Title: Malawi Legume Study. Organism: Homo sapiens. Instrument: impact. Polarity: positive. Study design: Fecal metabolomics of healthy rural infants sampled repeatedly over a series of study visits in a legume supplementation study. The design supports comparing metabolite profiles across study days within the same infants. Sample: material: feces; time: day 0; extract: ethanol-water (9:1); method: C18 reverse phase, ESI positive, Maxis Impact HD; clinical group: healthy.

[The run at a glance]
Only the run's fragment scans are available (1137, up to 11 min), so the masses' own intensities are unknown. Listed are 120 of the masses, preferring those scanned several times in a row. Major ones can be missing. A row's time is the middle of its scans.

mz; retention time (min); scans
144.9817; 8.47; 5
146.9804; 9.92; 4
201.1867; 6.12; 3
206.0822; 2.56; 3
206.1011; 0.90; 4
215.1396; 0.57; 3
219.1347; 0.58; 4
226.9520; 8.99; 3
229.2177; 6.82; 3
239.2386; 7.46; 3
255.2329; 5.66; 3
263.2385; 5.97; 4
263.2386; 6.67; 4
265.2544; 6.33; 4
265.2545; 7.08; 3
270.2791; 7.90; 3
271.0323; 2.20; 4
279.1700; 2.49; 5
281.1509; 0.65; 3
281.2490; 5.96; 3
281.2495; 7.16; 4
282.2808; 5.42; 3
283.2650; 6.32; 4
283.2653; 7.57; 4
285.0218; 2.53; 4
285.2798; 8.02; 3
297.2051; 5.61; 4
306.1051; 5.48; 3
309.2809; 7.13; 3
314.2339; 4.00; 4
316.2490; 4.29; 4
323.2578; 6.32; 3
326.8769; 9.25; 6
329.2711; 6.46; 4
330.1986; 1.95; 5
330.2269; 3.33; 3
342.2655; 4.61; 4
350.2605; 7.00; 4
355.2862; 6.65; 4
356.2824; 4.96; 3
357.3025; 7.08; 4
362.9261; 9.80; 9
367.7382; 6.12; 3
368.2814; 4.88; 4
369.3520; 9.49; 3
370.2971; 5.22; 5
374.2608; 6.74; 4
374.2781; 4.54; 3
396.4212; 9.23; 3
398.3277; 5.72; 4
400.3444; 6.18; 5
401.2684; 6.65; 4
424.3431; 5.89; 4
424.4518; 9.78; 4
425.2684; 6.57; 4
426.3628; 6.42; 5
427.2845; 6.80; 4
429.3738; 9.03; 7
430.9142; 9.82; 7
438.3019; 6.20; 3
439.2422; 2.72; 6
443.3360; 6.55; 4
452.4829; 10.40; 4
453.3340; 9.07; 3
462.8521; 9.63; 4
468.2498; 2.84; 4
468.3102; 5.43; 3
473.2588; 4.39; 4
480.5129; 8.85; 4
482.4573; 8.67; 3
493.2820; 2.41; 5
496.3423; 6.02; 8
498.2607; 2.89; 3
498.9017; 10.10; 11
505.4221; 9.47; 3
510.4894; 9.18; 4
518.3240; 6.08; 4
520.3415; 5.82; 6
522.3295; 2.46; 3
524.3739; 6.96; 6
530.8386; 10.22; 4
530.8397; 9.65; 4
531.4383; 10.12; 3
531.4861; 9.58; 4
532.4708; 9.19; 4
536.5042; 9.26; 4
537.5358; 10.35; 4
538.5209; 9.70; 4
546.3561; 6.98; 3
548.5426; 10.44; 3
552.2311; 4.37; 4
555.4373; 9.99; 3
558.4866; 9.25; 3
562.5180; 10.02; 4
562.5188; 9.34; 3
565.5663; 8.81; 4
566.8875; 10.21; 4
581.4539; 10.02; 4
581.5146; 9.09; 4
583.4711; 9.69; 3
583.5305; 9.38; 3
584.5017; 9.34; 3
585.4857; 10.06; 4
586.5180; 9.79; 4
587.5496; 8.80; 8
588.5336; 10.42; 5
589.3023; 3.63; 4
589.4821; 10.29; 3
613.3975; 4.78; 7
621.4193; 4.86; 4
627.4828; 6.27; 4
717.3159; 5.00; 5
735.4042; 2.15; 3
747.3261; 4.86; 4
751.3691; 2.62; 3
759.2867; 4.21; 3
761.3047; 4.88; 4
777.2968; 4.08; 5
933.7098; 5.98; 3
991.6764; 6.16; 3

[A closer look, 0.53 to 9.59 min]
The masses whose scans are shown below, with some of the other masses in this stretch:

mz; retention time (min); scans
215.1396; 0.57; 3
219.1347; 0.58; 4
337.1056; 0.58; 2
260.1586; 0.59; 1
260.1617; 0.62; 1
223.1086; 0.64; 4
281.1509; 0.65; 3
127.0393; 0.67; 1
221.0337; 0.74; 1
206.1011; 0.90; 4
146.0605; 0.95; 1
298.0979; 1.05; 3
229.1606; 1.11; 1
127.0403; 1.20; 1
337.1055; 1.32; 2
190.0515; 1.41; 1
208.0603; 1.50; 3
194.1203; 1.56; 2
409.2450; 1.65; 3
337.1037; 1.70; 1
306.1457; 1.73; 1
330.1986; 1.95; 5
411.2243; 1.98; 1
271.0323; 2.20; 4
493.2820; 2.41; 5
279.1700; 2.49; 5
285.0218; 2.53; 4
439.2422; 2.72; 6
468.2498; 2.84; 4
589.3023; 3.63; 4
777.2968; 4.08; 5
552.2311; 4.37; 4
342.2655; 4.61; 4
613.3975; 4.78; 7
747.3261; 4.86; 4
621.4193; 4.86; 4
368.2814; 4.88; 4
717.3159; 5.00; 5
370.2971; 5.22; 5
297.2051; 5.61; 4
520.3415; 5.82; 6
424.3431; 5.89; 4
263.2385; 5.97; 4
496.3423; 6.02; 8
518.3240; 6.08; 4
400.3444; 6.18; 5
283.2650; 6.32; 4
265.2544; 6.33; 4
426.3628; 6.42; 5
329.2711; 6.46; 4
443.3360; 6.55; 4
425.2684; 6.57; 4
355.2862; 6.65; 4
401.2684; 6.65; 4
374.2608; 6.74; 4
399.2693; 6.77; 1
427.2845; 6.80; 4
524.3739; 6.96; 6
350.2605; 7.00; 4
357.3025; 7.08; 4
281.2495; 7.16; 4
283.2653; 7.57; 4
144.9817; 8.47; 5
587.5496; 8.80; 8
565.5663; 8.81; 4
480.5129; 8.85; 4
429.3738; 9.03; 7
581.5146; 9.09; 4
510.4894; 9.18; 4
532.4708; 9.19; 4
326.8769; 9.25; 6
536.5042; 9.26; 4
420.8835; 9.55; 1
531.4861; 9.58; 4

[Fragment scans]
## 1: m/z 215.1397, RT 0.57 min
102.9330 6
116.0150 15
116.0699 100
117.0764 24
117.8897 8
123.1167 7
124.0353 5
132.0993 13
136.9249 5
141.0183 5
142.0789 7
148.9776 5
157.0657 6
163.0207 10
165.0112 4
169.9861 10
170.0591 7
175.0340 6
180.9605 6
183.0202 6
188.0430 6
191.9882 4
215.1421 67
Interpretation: Ion C10H19N2O3+, likely [M+H]+ of C10H18N2O3; structure open. A better scan would help confirm this.
Assigned peaks:
- 116.0699 C5H10NO2+ (loss of C5H9NO)
- 123.1167 C9H15+ (loss of CH4N2O3)
- 215.1421 C10H19N2O3+ precursor
Ranked candidates for C10H18N2O3 [M+H]+:
- Valylproline, CC(C)C(N)C(=O)N1CCCC1C(=O)O 0.11
- other 0.89

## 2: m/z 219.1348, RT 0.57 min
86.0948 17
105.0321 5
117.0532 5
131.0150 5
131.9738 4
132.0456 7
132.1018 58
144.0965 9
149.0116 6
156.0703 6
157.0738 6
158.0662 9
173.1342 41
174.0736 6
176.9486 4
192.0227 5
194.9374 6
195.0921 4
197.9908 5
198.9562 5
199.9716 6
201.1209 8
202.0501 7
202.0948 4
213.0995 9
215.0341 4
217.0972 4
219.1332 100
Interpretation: Ion C9H19N2O4+, likely [M+H]+ of C9H18N2O4; structure open.

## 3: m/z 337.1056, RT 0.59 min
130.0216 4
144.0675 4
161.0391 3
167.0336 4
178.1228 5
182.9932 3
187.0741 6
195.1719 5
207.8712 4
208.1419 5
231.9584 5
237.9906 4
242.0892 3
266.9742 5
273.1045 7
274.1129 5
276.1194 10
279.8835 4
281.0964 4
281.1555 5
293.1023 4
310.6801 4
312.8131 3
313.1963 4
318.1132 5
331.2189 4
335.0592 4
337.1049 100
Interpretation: Ion formula probably C18H18NaO5+. This ion alone may not settle the call.

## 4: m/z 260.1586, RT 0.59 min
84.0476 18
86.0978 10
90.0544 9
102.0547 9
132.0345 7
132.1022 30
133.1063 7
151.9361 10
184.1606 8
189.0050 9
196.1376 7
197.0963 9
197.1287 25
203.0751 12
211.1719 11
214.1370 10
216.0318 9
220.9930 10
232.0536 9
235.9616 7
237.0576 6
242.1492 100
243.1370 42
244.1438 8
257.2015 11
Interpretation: Ion C11H22N3O4+, likely [M+H]+ of C11H21N3O4; structure open. A better scan would help confirm this.
Assigned peaks:
- 86.0978 C5H12N+ (loss of C6H10N2O4)
- 90.0544 C3H8NO2+ (loss of C8H14N2O2)
- 102.0547 C4H8NO2+ (loss of C7H14N2O2)
- 132.1022 C6H14NO2+ (loss of C5H8N2O2)
- 197.1287 C10H17N2O2+ (loss of CH5NO2)
- 242.1492 C11H20N3O3+ (loss of H2O)
- 243.1370 C11H19N2O4+ (loss of NH3)

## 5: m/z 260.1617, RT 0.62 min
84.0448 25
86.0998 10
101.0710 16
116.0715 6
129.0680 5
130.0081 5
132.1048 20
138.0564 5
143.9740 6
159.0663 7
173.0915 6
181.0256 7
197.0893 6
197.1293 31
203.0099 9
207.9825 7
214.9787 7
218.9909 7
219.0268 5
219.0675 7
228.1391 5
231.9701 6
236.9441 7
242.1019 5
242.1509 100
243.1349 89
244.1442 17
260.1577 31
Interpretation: Ion C11H22N3O4+, likely [M+H]+ of C11H21N3O4; structure open. Likely class: Carboxylic acids and derivatives.
Assigned peaks:
- 84.0448 C4H6NO+ (loss of C7H16N2O3)
- 101.0710 C4H9N2O+ (loss of C7H13NO3)
- 116.0715 C5H10NO2+ (loss of C6H12N2O2)
- 129.0680 C5H9N2O2+ (loss of C6H13NO2)
- 138.0564 C7H8NO2+
- 159.0663 C7H11O4+ (loss of C4H11N3)
- 173.0915 C7H13N2O3+ (loss of C4H9NO)
- 197.1293 C10H17N2O2+ (loss of CH5NO2)
- 242.1509 C11H20N3O3+ (loss of H2O)
- 243.1349 C11H19N2O4+ (loss of NH3)
Ranked candidates:
- Gln-Leu, CC(C)CC(NC(=O)C(N)CCC(N)=O)C(=O)O as [M+H]+ 0.07
- Pyroglutamylleucine, CC(C)CC(NC(=O)C1CCC(=O)N1)C(=O)O as [M+NH4]+ 0.03
- other 0.90

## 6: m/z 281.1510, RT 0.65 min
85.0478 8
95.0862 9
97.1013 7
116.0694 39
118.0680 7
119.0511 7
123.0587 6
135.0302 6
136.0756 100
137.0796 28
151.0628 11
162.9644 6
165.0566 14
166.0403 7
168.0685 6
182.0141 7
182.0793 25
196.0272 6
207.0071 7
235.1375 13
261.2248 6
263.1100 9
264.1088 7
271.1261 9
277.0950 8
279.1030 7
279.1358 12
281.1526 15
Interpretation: Ion C14H21N2O4+, likely [M+H]+ of C14H20N2O4; structure open. A better scan would help confirm this.
Assigned peaks:
- 95.0862 C7H11+ (loss of C7H10N2O4)
- 97.1013 C7H13+ (loss of C7H8N2O4)
- 116.0694 C5H10NO2+ (loss of C9H11NO2)
- 119.0511 C8H7O+ (loss of C6H14N2O3)
- 136.0756 C8H10NO+ (loss of C6H11NO3)
- 165.0566 C9H9O3+ (loss of C5H12N2O)
- 281.1526 C14H21N2O4+ precursor
Ranked candidates for C14H20N2O4 [M+H]+:
- Tyrosyl-Valine, CC(C)C(NC(=O)C(N)Cc1ccc(O)cc1)C(=O)O 0.10
- CCCC(NC(=O)C(N)Cc1ccc(O)cc1)C(=O)O (in silico) 0.04
- other 0.86

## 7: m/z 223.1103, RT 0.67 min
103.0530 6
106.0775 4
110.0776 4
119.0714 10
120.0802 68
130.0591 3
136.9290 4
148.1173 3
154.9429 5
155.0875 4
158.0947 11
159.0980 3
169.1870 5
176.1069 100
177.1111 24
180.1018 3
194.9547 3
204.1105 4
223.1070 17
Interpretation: Ion C11H15N2O3+, likely [M+H]+ of C11H14N2O3; structure open.

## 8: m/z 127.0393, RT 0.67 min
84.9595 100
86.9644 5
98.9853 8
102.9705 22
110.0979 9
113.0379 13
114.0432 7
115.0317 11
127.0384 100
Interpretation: Ion formula probably C6H7O3+. A better scan would help confirm this. Some main peaks are unassigned, so the spectrum may be mixed.

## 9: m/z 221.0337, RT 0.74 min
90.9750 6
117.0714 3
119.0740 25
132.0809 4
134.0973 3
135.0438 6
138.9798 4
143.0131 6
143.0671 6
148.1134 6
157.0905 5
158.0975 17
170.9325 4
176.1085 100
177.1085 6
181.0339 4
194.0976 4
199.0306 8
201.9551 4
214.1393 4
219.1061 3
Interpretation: No annotation.

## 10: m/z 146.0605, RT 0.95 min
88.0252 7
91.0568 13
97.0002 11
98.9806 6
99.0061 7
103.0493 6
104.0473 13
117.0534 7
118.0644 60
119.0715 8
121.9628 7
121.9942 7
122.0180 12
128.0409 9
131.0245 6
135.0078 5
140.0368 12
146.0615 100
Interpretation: Ion formula C9H8NO+; adduct and structure open.

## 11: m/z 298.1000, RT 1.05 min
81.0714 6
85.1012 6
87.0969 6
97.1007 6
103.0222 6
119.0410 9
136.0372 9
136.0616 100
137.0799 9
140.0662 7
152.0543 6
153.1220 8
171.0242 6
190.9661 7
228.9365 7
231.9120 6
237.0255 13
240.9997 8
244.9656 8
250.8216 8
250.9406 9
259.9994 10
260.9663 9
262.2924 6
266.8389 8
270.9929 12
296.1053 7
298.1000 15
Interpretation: Tentatively 5'-methylthioadenosine, CSCC1OC(n2cnc3c(N)ncnc32)C(O)C1O (C11H15N5O3S, [M+H]+). A better scan would help confirm this.
Assigned peaks:
- 81.0714 C6H9+
- 85.1012 C6H13+
- 97.1007 C7H13+
- 103.0222 C4H7OS+ (loss of C7H9N5O2)
- 136.0616 C5H6N5+ (loss of C6H10O3S)
- 152.0543 C8H10NS+ (loss of C3H6N4O3)
- 171.0242 C6H7N2O2S+ (loss of C5H9N3O)
- 298.1000 C11H16N5O3S+ precursor
Ranked candidates for C11H15N5O3S [M+H]+:
- 5'-methylthioadenosine, CSCC1OC(n2cnc3c(N)ncnc32)C(O)C1O 0.52
- CSC1C(O)C(CO)OC1n1cnc2c(N)ncnc21 0.12
- CC1(n2cnc3c(N)ncnc32)OC(CO)C(O)C1S 0.05
- other 0.31

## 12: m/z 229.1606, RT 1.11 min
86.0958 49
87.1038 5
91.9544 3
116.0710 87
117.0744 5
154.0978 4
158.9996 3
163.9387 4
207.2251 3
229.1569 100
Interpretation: By mass alone: 86.0958 C5H12N+. Possible markers: 86.0958 (leucine or isoleucine immonium).

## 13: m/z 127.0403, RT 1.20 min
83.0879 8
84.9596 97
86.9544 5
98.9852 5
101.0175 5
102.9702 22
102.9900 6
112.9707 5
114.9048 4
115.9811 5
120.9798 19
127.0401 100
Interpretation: Ion formula probably C6H7O3+. A better scan would help confirm this. Some main peaks are unassigned, so the spectrum may be mixed.

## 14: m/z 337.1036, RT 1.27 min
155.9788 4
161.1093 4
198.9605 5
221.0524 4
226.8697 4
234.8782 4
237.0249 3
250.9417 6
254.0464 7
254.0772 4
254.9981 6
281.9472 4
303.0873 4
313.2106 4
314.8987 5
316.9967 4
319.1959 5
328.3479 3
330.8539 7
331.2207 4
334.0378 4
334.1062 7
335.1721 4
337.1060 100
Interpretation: Ion formula probably C18H18NaO5+. This ion alone may not settle the call.

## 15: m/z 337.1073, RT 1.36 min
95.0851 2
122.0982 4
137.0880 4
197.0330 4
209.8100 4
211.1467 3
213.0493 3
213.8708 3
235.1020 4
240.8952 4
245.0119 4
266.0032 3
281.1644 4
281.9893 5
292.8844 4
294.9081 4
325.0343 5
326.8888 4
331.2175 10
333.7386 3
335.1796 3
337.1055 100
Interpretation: Ion formula C18H18NaO5+; adduct and structure open. This ion alone may not settle the call.

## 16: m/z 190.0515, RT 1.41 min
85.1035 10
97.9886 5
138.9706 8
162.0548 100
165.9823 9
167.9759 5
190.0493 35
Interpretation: Ion C10H8NO3+, likely [M+H]+ of C10H7NO3; structure open.
Assigned peaks:
- 97.9886 C3NO3+ (loss of C7H8)
- 162.0548 C9H8NO2+ (loss of CO)
- 190.0493 C10H8NO3+ precursor
Ranked candidates for C10H7NO3 [M+H]+:
- Kynurenic acid, O=C(O)c1cc(=O)c2ccccc2[nH]1 0.49
- other 0.51

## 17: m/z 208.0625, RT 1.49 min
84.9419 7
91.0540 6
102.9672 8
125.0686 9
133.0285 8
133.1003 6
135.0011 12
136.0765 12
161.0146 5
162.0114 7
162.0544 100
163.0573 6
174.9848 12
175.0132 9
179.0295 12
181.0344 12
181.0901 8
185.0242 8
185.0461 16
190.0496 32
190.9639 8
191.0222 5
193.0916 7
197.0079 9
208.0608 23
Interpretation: Ion formula C10H10NO4+; adduct and structure open. A better scan would help confirm this.
Assigned peaks:
- 91.0540 C7H7+ (loss of C3H3NO4)
- 133.0285 C8H5O2+ (loss of C2H5NO2)
- 136.0765 C8H10NO+ (loss of C2O3)
- 162.0544 C9H8NO2+ (loss of CH2O2)
- 190.0496 C10H8NO3+ (loss of H2O)
- 208.0608 C10H10NO4+ precursor

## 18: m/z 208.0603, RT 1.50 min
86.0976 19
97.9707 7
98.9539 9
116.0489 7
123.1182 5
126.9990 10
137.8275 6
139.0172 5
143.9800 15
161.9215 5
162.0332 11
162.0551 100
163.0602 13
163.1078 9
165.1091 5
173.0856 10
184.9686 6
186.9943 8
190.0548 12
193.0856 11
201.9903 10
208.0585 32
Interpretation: Ion formula probably C10H10NO4+.
Assigned peaks:
- 116.0489 C8H6N+ (loss of C2H4O4)
- 162.0551 C9H8NO2+ (loss of CH2O2)

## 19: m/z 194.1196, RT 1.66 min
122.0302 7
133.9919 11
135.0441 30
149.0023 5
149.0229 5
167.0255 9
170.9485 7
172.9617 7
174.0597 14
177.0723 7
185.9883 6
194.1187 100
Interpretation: Ion formula C11H16NO2+; adduct and structure open. A better scan would help confirm this.

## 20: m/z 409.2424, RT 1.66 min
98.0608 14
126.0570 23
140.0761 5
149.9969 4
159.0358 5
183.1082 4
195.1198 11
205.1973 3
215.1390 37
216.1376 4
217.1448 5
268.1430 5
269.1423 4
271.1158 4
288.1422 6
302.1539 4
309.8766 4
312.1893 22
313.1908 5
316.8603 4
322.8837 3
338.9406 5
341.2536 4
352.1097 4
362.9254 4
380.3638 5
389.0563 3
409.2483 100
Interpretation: Ion C20H33N4O5+, likely [M+H]+ of C20H32N4O5; structure open. A better scan would help confirm this.
Assigned peaks:
- 98.0608 C5H8NO+
- 126.0570 C6H8NO2+
- 183.1082 C4H15N4O4+
- 195.1198 C15H15+
- 205.1973 C15H25+
- 215.1390 C10H19N2O3+ (loss of C10H14N2O2)
- 409.2483 C20H33N4O5+ precursor
Ranked candidates for C20H32N4O5 [M+H]+:
- CC(C)C(NC(=O)C1CCCN1C(=O)C1CCCN1C(=O)C1CCCN1)C(=O)O (in silico) 0.21
- other 0.79

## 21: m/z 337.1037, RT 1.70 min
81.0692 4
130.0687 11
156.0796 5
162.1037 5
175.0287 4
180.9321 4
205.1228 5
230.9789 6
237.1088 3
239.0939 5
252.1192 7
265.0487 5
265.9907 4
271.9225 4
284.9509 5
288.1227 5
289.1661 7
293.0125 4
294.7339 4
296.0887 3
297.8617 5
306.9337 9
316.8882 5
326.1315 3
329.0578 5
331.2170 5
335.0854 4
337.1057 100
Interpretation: Ion formula probably C19H17N2O2S+. A better scan would help confirm this.

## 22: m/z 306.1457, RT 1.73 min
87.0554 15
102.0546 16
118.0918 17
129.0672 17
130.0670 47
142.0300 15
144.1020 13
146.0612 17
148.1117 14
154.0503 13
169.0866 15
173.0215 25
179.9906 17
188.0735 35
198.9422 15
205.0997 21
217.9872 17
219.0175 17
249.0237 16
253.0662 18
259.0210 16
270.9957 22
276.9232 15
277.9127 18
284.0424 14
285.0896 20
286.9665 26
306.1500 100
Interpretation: By mass alone: 102.0546 C4H8NO2+, 87.0554 C3H7N2O+.

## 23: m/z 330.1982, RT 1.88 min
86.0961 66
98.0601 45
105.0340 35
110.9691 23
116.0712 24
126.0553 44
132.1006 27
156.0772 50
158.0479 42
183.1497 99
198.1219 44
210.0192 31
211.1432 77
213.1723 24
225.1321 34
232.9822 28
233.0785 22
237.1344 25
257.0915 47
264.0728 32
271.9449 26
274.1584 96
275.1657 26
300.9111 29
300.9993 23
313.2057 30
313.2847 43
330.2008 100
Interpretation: By mass alone: 116.0712 C5H10NO2+, 86.0961 C5H12N+. Possible markers: 86.0961 (leucine or isoleucine immonium).

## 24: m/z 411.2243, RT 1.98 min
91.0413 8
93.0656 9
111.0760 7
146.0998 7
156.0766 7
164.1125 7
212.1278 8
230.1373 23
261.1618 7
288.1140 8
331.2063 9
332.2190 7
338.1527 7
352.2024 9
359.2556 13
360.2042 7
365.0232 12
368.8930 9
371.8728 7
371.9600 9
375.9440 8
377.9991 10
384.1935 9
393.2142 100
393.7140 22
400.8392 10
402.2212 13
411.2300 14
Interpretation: Precursor loses H2O to 393.2142. Formula candidates: C23H28FN4O2+ 0.67. If right, neutral C23H27FN4O2, [M+H]+. If C23H28FN4O2+: peaks explained: 393.2142 C23H26FN4O+, 352.2024 C21H26N3O2+, 288.1140 C15H15FN3O2+, 261.1618 C15H21N2O2+, 230.1373 C15H17FN+, 156.0766 C6H10N3O2+, 146.0998 C7H13FNO+, 93.0656 C2H9N2O2+.

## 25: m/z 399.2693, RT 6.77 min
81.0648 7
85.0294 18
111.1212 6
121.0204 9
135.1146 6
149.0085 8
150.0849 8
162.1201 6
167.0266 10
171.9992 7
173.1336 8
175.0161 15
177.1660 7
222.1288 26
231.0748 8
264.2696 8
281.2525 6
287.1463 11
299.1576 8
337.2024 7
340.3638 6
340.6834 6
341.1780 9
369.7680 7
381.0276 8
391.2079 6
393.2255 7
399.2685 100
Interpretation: By mass alone: 85.0294 C4H5O2+.

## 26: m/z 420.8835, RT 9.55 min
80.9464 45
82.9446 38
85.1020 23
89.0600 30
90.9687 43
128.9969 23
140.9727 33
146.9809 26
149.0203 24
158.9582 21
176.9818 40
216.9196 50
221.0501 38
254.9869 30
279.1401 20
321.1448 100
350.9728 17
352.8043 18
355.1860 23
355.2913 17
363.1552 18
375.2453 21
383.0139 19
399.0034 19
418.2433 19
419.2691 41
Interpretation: By mass alone: 89.0600 C4H9O2+, 85.1020 C6H13+. Possible markers: 89.0600 (polyethylene glycol unit).

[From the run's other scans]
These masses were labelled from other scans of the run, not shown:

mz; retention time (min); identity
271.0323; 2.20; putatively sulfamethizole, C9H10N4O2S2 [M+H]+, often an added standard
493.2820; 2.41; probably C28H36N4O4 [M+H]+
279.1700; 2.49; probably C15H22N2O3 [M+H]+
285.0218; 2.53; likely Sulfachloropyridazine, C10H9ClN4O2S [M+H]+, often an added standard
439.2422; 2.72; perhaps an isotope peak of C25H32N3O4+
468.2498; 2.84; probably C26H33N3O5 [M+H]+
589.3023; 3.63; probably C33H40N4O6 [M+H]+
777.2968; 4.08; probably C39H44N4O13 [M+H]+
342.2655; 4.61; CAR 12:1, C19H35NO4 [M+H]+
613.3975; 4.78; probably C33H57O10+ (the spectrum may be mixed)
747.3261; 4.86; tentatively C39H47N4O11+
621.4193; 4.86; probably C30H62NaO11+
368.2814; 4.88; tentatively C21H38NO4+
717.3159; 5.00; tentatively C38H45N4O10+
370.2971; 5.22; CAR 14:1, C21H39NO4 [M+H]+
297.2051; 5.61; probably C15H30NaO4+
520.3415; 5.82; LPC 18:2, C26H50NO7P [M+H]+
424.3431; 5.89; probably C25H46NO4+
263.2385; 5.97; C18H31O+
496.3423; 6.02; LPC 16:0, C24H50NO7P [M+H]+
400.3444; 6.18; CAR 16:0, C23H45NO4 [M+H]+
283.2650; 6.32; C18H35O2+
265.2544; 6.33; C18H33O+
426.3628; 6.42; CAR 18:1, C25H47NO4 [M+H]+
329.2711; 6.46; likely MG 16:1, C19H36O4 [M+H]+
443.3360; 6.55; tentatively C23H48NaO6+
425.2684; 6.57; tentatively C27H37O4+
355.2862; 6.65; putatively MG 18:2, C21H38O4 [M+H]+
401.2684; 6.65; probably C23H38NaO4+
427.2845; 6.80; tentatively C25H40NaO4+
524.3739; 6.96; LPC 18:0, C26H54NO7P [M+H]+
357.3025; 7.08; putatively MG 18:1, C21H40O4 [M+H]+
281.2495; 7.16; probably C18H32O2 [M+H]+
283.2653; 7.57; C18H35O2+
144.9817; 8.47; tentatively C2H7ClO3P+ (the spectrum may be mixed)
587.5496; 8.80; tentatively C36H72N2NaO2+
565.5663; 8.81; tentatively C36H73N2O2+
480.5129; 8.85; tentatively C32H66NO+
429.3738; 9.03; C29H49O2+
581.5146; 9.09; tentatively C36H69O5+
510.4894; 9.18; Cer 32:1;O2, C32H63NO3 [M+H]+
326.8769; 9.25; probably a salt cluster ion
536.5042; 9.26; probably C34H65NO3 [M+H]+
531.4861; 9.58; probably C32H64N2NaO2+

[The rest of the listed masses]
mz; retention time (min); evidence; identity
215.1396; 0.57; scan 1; probably C10H18N2O3 [M+H]+
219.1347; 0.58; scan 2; probably C9H18N2O4 [M+H]+
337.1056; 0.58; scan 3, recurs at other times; tentatively C18H18NaO5+ (perhaps background, or a peak's tail)
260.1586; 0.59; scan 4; probably C11H21N3O4 [M+H]+
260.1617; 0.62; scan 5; probably C11H21N3O4 [M+H]+
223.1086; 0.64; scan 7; probably C11H14N2O3 [M+H]+
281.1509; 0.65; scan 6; probably C14H20N2O4 [M+H]+
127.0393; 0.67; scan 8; tentatively C6H7O3+ (the spectrum may be mixed)
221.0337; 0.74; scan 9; unknown
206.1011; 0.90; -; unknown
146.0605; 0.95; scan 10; probably C9H8NO+
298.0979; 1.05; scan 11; tentatively 5'-methylthioadenosine, C11H15N5O3S [M+H]+
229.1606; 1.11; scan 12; unknown
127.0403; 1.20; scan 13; tentatively C6H7O3+ (the spectrum may be mixed)
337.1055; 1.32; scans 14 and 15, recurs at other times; tentatively C18H18NaO5+ (perhaps background, or a peak's tail)
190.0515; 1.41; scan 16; probably C10H7NO3 [M+H]+
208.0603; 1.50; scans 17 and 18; probably C10H10NO4+
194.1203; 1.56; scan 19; probably C11H16NO2+
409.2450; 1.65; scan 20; probably C20H32N4O5 [M+H]+
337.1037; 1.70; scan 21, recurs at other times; tentatively C19H17N2O2S+ (perhaps background, or a peak's tail)
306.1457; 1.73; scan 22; unknown
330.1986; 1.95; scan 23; unknown
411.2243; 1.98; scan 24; unknown
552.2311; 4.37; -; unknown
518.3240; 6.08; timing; probably [M+Na]+ of the molecule that gives 496.3423 (LPC 16:0)
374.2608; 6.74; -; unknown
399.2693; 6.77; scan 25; unknown
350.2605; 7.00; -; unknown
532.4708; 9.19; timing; probably [M+Na]+ of the molecule that gives 510.4894 (Cer 32:1;O2)
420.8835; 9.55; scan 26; unknown

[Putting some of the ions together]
- At 6.02 min, 2 masses probably come from one molecule, LPC 16:0 (C24H50NO7P): 496.3423 [M+H]+ and 518.3240 [M+Na]+.
- At 9.18 min, 2 masses probably come from one molecule, Cer 32:1;O2 (C32H63NO3): 510.4894 [M+H]+ and 532.4708 [M+Na]+.